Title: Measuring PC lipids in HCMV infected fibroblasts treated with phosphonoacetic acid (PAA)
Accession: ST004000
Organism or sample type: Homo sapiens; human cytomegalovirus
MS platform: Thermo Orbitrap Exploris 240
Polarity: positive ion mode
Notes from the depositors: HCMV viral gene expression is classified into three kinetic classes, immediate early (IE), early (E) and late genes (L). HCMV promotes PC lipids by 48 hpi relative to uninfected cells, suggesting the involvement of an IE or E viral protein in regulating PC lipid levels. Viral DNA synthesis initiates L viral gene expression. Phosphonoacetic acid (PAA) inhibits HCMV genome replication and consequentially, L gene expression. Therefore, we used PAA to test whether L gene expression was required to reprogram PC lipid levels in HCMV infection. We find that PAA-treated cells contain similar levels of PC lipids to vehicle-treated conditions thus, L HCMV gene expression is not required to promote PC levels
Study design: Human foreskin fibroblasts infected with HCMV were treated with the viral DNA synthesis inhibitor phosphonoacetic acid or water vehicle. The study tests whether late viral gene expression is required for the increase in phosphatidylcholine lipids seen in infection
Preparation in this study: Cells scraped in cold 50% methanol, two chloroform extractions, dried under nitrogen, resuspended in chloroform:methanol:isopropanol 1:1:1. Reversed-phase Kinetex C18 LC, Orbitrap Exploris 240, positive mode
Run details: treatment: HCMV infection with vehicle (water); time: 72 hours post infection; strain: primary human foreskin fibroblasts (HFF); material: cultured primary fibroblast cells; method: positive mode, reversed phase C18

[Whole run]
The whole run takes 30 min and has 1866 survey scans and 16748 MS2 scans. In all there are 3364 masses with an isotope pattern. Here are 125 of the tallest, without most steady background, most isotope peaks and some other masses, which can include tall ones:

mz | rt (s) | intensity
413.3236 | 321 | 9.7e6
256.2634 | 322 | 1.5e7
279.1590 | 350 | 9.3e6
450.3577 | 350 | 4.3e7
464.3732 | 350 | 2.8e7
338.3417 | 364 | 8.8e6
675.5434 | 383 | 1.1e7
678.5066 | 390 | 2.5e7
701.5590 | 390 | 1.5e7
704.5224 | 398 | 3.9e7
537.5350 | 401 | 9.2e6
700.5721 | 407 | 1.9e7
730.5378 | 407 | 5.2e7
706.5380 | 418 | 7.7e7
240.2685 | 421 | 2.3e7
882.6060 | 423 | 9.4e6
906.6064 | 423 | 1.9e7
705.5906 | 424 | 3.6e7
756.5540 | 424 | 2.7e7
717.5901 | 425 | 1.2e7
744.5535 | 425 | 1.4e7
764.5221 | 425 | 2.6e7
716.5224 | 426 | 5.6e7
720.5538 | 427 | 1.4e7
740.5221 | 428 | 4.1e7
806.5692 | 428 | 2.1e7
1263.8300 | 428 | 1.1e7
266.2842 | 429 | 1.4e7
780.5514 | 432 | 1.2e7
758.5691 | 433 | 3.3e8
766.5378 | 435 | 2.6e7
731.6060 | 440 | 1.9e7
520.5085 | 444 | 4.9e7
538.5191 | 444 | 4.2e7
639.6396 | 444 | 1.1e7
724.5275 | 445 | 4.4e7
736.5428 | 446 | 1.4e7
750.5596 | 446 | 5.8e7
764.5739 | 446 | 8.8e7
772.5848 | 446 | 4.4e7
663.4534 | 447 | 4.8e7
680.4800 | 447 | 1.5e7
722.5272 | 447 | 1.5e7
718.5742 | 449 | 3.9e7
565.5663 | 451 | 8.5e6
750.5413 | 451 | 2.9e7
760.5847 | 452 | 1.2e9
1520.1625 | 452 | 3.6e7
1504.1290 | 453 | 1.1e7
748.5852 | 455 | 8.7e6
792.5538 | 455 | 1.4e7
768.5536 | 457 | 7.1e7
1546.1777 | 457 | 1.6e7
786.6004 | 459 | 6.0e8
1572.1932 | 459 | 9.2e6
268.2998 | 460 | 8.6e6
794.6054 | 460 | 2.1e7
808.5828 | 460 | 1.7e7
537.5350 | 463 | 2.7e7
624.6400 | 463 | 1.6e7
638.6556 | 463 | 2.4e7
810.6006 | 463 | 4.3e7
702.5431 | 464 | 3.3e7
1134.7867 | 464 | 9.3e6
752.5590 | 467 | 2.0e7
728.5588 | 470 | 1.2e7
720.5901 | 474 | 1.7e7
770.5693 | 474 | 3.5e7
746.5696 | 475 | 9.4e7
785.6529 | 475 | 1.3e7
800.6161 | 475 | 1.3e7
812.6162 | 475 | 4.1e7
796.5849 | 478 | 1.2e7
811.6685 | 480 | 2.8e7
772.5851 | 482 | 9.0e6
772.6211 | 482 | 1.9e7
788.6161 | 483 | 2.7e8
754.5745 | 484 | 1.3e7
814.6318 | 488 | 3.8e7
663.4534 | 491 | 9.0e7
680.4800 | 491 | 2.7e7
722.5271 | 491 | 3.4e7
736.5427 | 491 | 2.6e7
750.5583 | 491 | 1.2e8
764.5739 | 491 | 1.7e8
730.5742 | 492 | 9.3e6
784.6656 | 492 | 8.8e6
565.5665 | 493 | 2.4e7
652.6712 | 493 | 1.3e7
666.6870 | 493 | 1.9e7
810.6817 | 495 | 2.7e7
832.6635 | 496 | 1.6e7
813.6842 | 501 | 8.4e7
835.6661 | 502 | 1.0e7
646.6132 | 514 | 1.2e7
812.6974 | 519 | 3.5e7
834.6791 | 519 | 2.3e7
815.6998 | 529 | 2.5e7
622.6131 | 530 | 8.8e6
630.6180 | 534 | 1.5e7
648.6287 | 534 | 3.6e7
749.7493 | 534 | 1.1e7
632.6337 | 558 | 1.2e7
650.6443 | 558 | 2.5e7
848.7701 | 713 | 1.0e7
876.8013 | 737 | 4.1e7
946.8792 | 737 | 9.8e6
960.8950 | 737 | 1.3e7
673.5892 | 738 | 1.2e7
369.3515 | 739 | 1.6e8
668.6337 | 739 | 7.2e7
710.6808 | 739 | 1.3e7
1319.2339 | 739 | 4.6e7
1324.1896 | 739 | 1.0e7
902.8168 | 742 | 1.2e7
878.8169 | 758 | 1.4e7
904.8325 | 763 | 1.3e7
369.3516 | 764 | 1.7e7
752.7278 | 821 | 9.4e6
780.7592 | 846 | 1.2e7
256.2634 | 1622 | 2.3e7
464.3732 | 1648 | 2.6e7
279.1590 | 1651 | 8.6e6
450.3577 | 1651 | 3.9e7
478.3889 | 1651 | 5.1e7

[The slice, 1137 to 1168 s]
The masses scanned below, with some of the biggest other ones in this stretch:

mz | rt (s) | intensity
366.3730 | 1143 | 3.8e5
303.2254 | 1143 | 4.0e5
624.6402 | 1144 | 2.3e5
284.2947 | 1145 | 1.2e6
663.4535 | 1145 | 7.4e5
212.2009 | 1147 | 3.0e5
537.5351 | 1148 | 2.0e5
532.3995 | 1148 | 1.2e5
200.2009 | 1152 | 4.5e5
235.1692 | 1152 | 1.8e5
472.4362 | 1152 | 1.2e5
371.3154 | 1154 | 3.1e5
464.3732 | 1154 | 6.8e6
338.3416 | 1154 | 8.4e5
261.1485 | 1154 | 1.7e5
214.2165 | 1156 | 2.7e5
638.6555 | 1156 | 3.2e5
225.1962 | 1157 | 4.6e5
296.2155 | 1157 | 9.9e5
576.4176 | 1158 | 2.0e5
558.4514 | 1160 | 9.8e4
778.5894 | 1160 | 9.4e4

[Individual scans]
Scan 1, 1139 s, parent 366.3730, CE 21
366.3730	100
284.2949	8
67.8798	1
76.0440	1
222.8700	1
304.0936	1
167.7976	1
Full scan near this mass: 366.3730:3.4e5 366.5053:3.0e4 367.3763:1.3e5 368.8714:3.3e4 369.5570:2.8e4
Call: Best ion formula, uncertain: C24H48NO+.
Annotated peaks: 284.2949 C18H38NO+ (C6H10 lost); 366.3730 C24H48NO+ (precursor)
Structure candidates for C24H47NO [M+H]+, most likely first: N-cyclohexyloctadecanamide, CCCCCCCCCCCCCCCCCC(=O)NC1CCCCC1: 0.12; something else: 0.88

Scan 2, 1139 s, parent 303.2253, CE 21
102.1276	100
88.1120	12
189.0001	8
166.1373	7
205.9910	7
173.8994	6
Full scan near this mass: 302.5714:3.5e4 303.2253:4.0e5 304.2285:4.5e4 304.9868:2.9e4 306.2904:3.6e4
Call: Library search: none. Formula: undetermined.

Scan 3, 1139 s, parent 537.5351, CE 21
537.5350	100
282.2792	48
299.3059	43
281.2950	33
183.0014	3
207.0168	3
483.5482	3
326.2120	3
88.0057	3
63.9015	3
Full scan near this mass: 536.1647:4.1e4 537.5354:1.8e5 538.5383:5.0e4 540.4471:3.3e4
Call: Likely N-[2-(hexadecanoylamino)ethyl]hexadecanamide, CCCCCCCCCCCCCCCC(=O)NCCNC(=O)CCCCCCCCCCCCCCC or a close isomer (C34H68N2O2, [M+H]+). Likely class: Fatty Acyls.
Annotated peaks: 281.2950 C18H37N2+; 282.2792 C18H36NO+; 299.3059 C18H39N2O+; 537.5350 C34H69N2O2+ (precursor)

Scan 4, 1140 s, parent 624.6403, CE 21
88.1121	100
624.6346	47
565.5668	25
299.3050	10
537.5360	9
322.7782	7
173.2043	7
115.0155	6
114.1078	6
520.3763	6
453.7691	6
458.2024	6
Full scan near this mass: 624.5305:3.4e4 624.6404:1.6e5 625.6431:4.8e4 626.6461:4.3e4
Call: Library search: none. Candidate ion formulas, none certain: C39H82N3O2+ 0.29. Losses from the precursor: C3H9N to 565.5668.

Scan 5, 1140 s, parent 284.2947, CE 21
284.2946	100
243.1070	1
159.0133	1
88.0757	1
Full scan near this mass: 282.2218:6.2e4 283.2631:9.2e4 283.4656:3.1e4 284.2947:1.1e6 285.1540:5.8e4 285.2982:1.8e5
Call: Best ion formula, uncertain: C18H38NO+. May be an in-source fragment.

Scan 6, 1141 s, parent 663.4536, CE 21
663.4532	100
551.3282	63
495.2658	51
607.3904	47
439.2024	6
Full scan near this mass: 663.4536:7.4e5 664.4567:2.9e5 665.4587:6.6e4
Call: [M+H]+ of C42H63O4P, probably Tris(2,4-di-tert-butylphenyl)phosphate, CC(C)(C)c1ccc(OP(=O)(Oc2ccc(C(C)(C)C)cc2C(C)(C)C)Oc2ccc(C(C)(C)C)cc2C(C)(C)C)c(C(C)(C)C)c1. Likely class: Organic phosphoric acids and derivatives.
Annotated peaks: 439.2024 C26H32O4P+; 495.2658 C30H40O4P+; 551.3282 C34H48O4P+; 607.3904 C38H56O4P+ (C4H8 lost); 663.4532 C42H64O4P+ (precursor)
Structure candidates for C42H63O4P [M+H]+, most likely first: Tris(2,4-di-tert-butylphenyl)phosphate, CC(C)(C)c1ccc(OP(=O)(Oc2ccc(C(C)(C)C)cc2C(C)(C)C)Oc2ccc(C(C)(C)C)cc2C(C)(C)C)c(C(C)(C)C)c1: 0.81; something else: 0.19

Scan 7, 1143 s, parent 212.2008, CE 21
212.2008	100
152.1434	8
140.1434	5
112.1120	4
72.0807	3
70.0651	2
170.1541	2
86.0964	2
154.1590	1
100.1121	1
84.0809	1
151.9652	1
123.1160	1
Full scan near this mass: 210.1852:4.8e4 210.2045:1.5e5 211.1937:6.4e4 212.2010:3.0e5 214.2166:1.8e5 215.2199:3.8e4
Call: Composition C13H26NO+; not identified further.
Annotated peaks: 70.0651 C4H8N+; 72.0807 C4H10N+; 84.0809 C5H10N+; 86.0964 C5H12N+; 100.1121 C6H14N+; 112.1120 C7H14N+; 123.1160 C9H15+ (C4H11NO lost); 140.1434 C9H18N+ (C4H8O lost); 152.1434 C10H18N+ (C3H8O lost); 154.1590 C10H20N+ (C3H6O lost); 170.1541 C10H20NO+ (C3H6 lost); 212.2008 C13H26NO+ (precursor)

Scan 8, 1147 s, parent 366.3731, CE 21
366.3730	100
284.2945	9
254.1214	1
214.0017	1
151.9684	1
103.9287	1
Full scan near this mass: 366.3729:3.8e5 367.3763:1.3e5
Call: Composition C24H48NO+; not identified further.
Annotated peaks: 284.2945 C18H38NO+ (C6H10 lost); 366.3730 C24H48NO+ (precursor)
Structure candidates for C24H47NO [M+H]+, most likely first: N-cyclohexyloctadecanamide, CCCCCCCCCCCCCCCCCC(=O)NC1CCCCC1: 0.10; N-(3-ethylcyclobutyl)octadecanamide, CCCCCCCCCCCCCCCCCC(=O)NC1CC(CC)C1: 0.03; something else: 0.87

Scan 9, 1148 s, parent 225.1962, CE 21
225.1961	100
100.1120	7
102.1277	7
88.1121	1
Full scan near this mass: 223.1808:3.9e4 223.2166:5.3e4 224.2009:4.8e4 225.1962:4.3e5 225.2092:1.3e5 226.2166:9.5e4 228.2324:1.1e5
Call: Dicyclohexylurea, O=C(NC1CCCCC1)NC1CCCCC1; C13H24N2O, [M+H]+. No standard was run. Likely class: Organic carbonic acids and derivatives.
Annotated peaks: 88.1121 C5H14N+; 100.1120 C6H14N+; 102.1277 C6H16N+; 225.1961 C13H25N2O+ (precursor)
Structure candidates for C13H24N2O [M+H]+, most likely first: Dicyclohexylurea, O=C(NC1CCCCC1)NC1CCCCC1: 0.92; something else: 0.08

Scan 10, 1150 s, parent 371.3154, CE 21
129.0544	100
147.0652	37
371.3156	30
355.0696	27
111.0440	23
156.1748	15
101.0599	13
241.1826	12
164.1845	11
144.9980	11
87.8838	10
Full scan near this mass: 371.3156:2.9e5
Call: [M+H]+ of C22H42O4, probably Di(2-ethylhexyl) adipate, CCCCC(CC)COC(=O)CCCCC(=O)OCC(CC)CCCC. Likely class: Fatty Acyls.
Annotated peaks: 101.0599 C5H9O2+; 111.0440 C6H7O2+; 129.0544 C6H9O3+; 147.0652 C6H11O4+; 371.3156 C22H43O4+ (precursor)
Structure candidates for C22H42O4 [M+H]+, most likely first: Di(2-ethylhexyl) adipate, CCCCC(CC)COC(=O)CCCCC(=O)OCC(CC)CCCC: 0.72; Dioctyl adipate, CCCCCCCCOC(=O)CCCCC(=O)OCCCCCCCC: 0.07; something else: 0.21

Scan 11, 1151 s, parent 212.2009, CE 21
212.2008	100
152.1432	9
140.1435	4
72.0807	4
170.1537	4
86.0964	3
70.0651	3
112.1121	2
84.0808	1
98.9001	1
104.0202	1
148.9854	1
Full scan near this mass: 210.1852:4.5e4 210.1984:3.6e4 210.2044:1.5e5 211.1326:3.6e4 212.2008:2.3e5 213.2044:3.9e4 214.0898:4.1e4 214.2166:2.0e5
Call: Composition C13H26NO+; not identified further.
Annotated peaks: 70.0651 C4H8N+; 72.0807 C4H10N+; 84.0808 C5H10N+; 86.0964 C5H12N+; 112.1121 C7H14N+; 140.1435 C9H18N+ (C4H8O lost); 152.1432 C10H18N+ (C3H8O lost); 170.1537 C10H20NO+ (C3H6 lost); 212.2008 C13H26NO+ (precursor)

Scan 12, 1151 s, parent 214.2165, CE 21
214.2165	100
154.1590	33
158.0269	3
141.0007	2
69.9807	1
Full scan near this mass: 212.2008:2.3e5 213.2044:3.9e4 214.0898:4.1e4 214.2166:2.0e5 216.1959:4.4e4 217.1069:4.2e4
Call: Likely formula C13H27NO ([M+H]+, ion C13H28NO+).
Annotated peaks: 154.1590 C10H20N+ (C3H8O lost); 214.2165 C13H28NO+ (precursor)

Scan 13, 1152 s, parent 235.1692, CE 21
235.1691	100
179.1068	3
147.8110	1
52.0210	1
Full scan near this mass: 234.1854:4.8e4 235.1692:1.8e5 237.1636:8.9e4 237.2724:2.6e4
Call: Composition C15H23O2+; not identified further.
Annotated peaks: 179.1068 C11H15O2+ (C4H8 lost); 235.1691 C15H23O2+ (precursor)

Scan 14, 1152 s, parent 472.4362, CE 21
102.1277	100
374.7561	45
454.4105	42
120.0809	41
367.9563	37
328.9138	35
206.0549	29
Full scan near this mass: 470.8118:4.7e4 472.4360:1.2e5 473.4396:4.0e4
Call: Best ion formula, uncertain: C28H58NO4+. This scan alone may not settle the call. Some main peaks are unassigned, so the spectrum may be mixed.

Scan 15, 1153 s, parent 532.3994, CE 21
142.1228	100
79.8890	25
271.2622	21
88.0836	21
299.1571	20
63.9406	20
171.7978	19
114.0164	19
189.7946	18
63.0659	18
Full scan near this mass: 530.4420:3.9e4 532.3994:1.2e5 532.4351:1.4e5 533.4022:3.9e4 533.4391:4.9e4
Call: Best ion formula, uncertain: C32H54NO5+. This scan alone may not settle the call. Some main peaks are unassigned, so the spectrum may be mixed. The spectrum may be mixed.

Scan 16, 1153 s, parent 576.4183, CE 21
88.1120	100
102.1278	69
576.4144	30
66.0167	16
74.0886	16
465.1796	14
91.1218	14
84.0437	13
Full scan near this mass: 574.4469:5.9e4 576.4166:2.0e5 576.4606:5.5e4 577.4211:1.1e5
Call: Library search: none. Formula: undetermined.

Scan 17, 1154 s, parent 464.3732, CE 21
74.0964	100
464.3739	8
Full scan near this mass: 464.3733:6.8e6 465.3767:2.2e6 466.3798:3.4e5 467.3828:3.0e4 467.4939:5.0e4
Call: Best ion formula, uncertain: C28H50NO4+.
Annotated peaks: 74.0964 C4H12N+; 464.3739 C28H50NO4+ (precursor)

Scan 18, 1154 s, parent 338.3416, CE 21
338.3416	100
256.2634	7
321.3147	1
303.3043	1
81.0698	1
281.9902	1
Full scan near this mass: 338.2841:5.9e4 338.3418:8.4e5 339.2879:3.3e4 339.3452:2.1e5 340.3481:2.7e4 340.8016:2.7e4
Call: Composition C22H44NO+; not identified further.
Annotated peaks: 81.0698 C6H9+; 256.2634 C16H34NO+ (C6H10 lost); 303.3043 C22H39+ (H2O + NH3 lost); 321.3147 C22H41O+ (NH3 lost); 338.3416 C22H44NO+ (precursor)

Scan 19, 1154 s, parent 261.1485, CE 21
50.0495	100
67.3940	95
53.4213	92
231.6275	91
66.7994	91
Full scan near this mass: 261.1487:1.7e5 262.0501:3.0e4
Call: Composition C16H21O3+; not identified further. This scan alone may not settle the call. Some main peaks are unassigned, so the spectrum may be mixed.

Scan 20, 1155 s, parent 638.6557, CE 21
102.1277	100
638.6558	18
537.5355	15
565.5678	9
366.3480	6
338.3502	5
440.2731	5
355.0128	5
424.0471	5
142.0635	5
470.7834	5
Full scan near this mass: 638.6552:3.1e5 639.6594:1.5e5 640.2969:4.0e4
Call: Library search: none. Candidate ion formulas, none certain: C40H84N3O2+ 0.48.

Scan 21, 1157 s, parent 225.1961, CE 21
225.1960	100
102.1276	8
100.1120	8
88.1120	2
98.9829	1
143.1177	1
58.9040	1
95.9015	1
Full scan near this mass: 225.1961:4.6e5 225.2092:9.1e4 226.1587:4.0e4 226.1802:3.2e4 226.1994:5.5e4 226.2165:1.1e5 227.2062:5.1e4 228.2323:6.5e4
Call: Dicyclohexylurea, O=C(NC1CCCCC1)NC1CCCCC1; C13H24N2O, [M+H]+. No standard was run. Likely class: Organic carbonic acids and derivatives.
Annotated peaks: 88.1120 C5H14N+; 100.1120 C6H14N+; 102.1276 C6H16N+; 143.1177 C7H15N2O+ (C6H10 lost); 225.1960 C13H25N2O+ (precursor)
Structure candidates for C13H24N2O [M+H]+, most likely first: Dicyclohexylurea, O=C(NC1CCCCC1)NC1CCCCC1: 0.92; something else: 0.08

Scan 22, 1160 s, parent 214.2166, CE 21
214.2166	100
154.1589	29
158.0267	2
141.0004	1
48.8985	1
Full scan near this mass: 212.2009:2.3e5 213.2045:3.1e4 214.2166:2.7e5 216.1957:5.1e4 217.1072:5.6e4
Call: Likely formula C13H27NO ([M+H]+, ion C13H28NO+).
Annotated peaks: 154.1589 C10H20N+ (C3H8O lost); 214.2166 C13H28NO+ (precursor)

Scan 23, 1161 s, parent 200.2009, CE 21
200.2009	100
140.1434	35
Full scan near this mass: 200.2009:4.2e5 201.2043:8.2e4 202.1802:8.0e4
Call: Likely formula C12H25NO ([M+H]+, ion C12H26NO+).
Annotated peaks: 140.1434 C9H18N+ (C3H8O lost); 200.2009 C12H26NO+ (precursor)

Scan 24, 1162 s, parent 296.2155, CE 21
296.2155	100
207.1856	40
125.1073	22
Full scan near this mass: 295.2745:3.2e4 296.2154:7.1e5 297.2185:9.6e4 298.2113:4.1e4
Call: Formula only (level 4): C16H29N3S, [M+H]+.
Annotated peaks: 125.1073 C7H13N2+; 207.1856 C13H23N2+ (C3H7NS lost); 296.2155 C16H30N3S+ (precursor)

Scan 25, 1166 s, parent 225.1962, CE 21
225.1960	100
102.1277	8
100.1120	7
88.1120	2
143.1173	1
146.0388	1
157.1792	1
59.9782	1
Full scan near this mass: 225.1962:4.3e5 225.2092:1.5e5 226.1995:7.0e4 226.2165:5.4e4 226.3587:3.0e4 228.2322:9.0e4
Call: Dicyclohexylurea, O=C(NC1CCCCC1)NC1CCCCC1; C13H24N2O, [M+H]+. No standard was run. Likely class: Organic carbonic acids and derivatives.
Annotated peaks: 88.1120 C5H14N+; 100.1120 C6H14N+; 102.1277 C6H16N+; 143.1173 C7H15N2O+ (C6H10 lost); 225.1960 C13H25N2O+ (precursor)
Structure candidates for C13H24N2O [M+H]+, most likely first: Dicyclohexylurea, O=C(NC1CCCCC1)NC1CCCCC1: 0.92; something else: 0.08

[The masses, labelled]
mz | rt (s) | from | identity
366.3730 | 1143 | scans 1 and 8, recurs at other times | tentatively C24H48NO+ (perhaps background, or a peak's tail)
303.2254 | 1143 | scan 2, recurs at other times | unknown (perhaps background, or a peak's tail)
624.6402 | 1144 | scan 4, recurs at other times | unknown (perhaps background, or a peak's tail)
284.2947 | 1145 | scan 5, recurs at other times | tentatively C18H38NO+ (perhaps background, or a peak's tail)
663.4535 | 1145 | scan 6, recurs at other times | likely Tris(2,4-di-tert-butylphenyl)phosphate, C42H63O4P [M+H]+, usually a lab contaminant (perhaps background, or a peak's tail)
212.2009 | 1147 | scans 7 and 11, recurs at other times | C13H26NO+ (perhaps background, or a peak's tail)
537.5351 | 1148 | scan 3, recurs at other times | likely N-[2-(hexadecanoylamino)ethyl]hexadecanamide or an isomer, C34H68N2O2 [M+H]+, usually a lab contaminant (perhaps background, or a peak's tail)
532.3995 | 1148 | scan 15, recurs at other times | tentatively C32H54NO5+ (the spectrum may be mixed) (perhaps background, or a peak's tail)
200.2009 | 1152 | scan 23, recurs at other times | probably C12H25NO [M+H]+ (perhaps background, or a peak's tail)
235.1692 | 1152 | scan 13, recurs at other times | C15H23O2+ (perhaps background, or a peak's tail)
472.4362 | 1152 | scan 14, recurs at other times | tentatively C28H58NO4+ (the spectrum may be mixed) (perhaps background, or a peak's tail)
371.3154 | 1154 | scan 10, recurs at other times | likely Di(2-ethylhexyl) adipate, C22H42O4 [M+H]+, usually a lab contaminant (perhaps background, or a peak's tail)
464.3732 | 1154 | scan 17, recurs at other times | tentatively C28H50NO4+ (perhaps background, or a peak's tail)
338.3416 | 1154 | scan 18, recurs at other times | C22H44NO+ (perhaps background, or a peak's tail)
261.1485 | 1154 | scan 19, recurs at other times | probably C16H21O3+ (the spectrum may be mixed) (perhaps background, or a peak's tail)
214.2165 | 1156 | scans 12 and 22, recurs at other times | probably C13H27NO [M+H]+ (perhaps background, or a peak's tail)
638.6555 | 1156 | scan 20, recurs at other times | unknown (perhaps background, or a peak's tail)
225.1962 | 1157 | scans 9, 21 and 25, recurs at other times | Dicyclohexylurea, C13H24N2O [M+H]+, usually a lab contaminant (perhaps background, or a peak's tail)
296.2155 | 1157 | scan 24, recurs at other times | probably C16H29N3S [M+H]+ (perhaps background, or a peak's tail)
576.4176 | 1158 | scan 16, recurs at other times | unknown (perhaps background, or a peak's tail)
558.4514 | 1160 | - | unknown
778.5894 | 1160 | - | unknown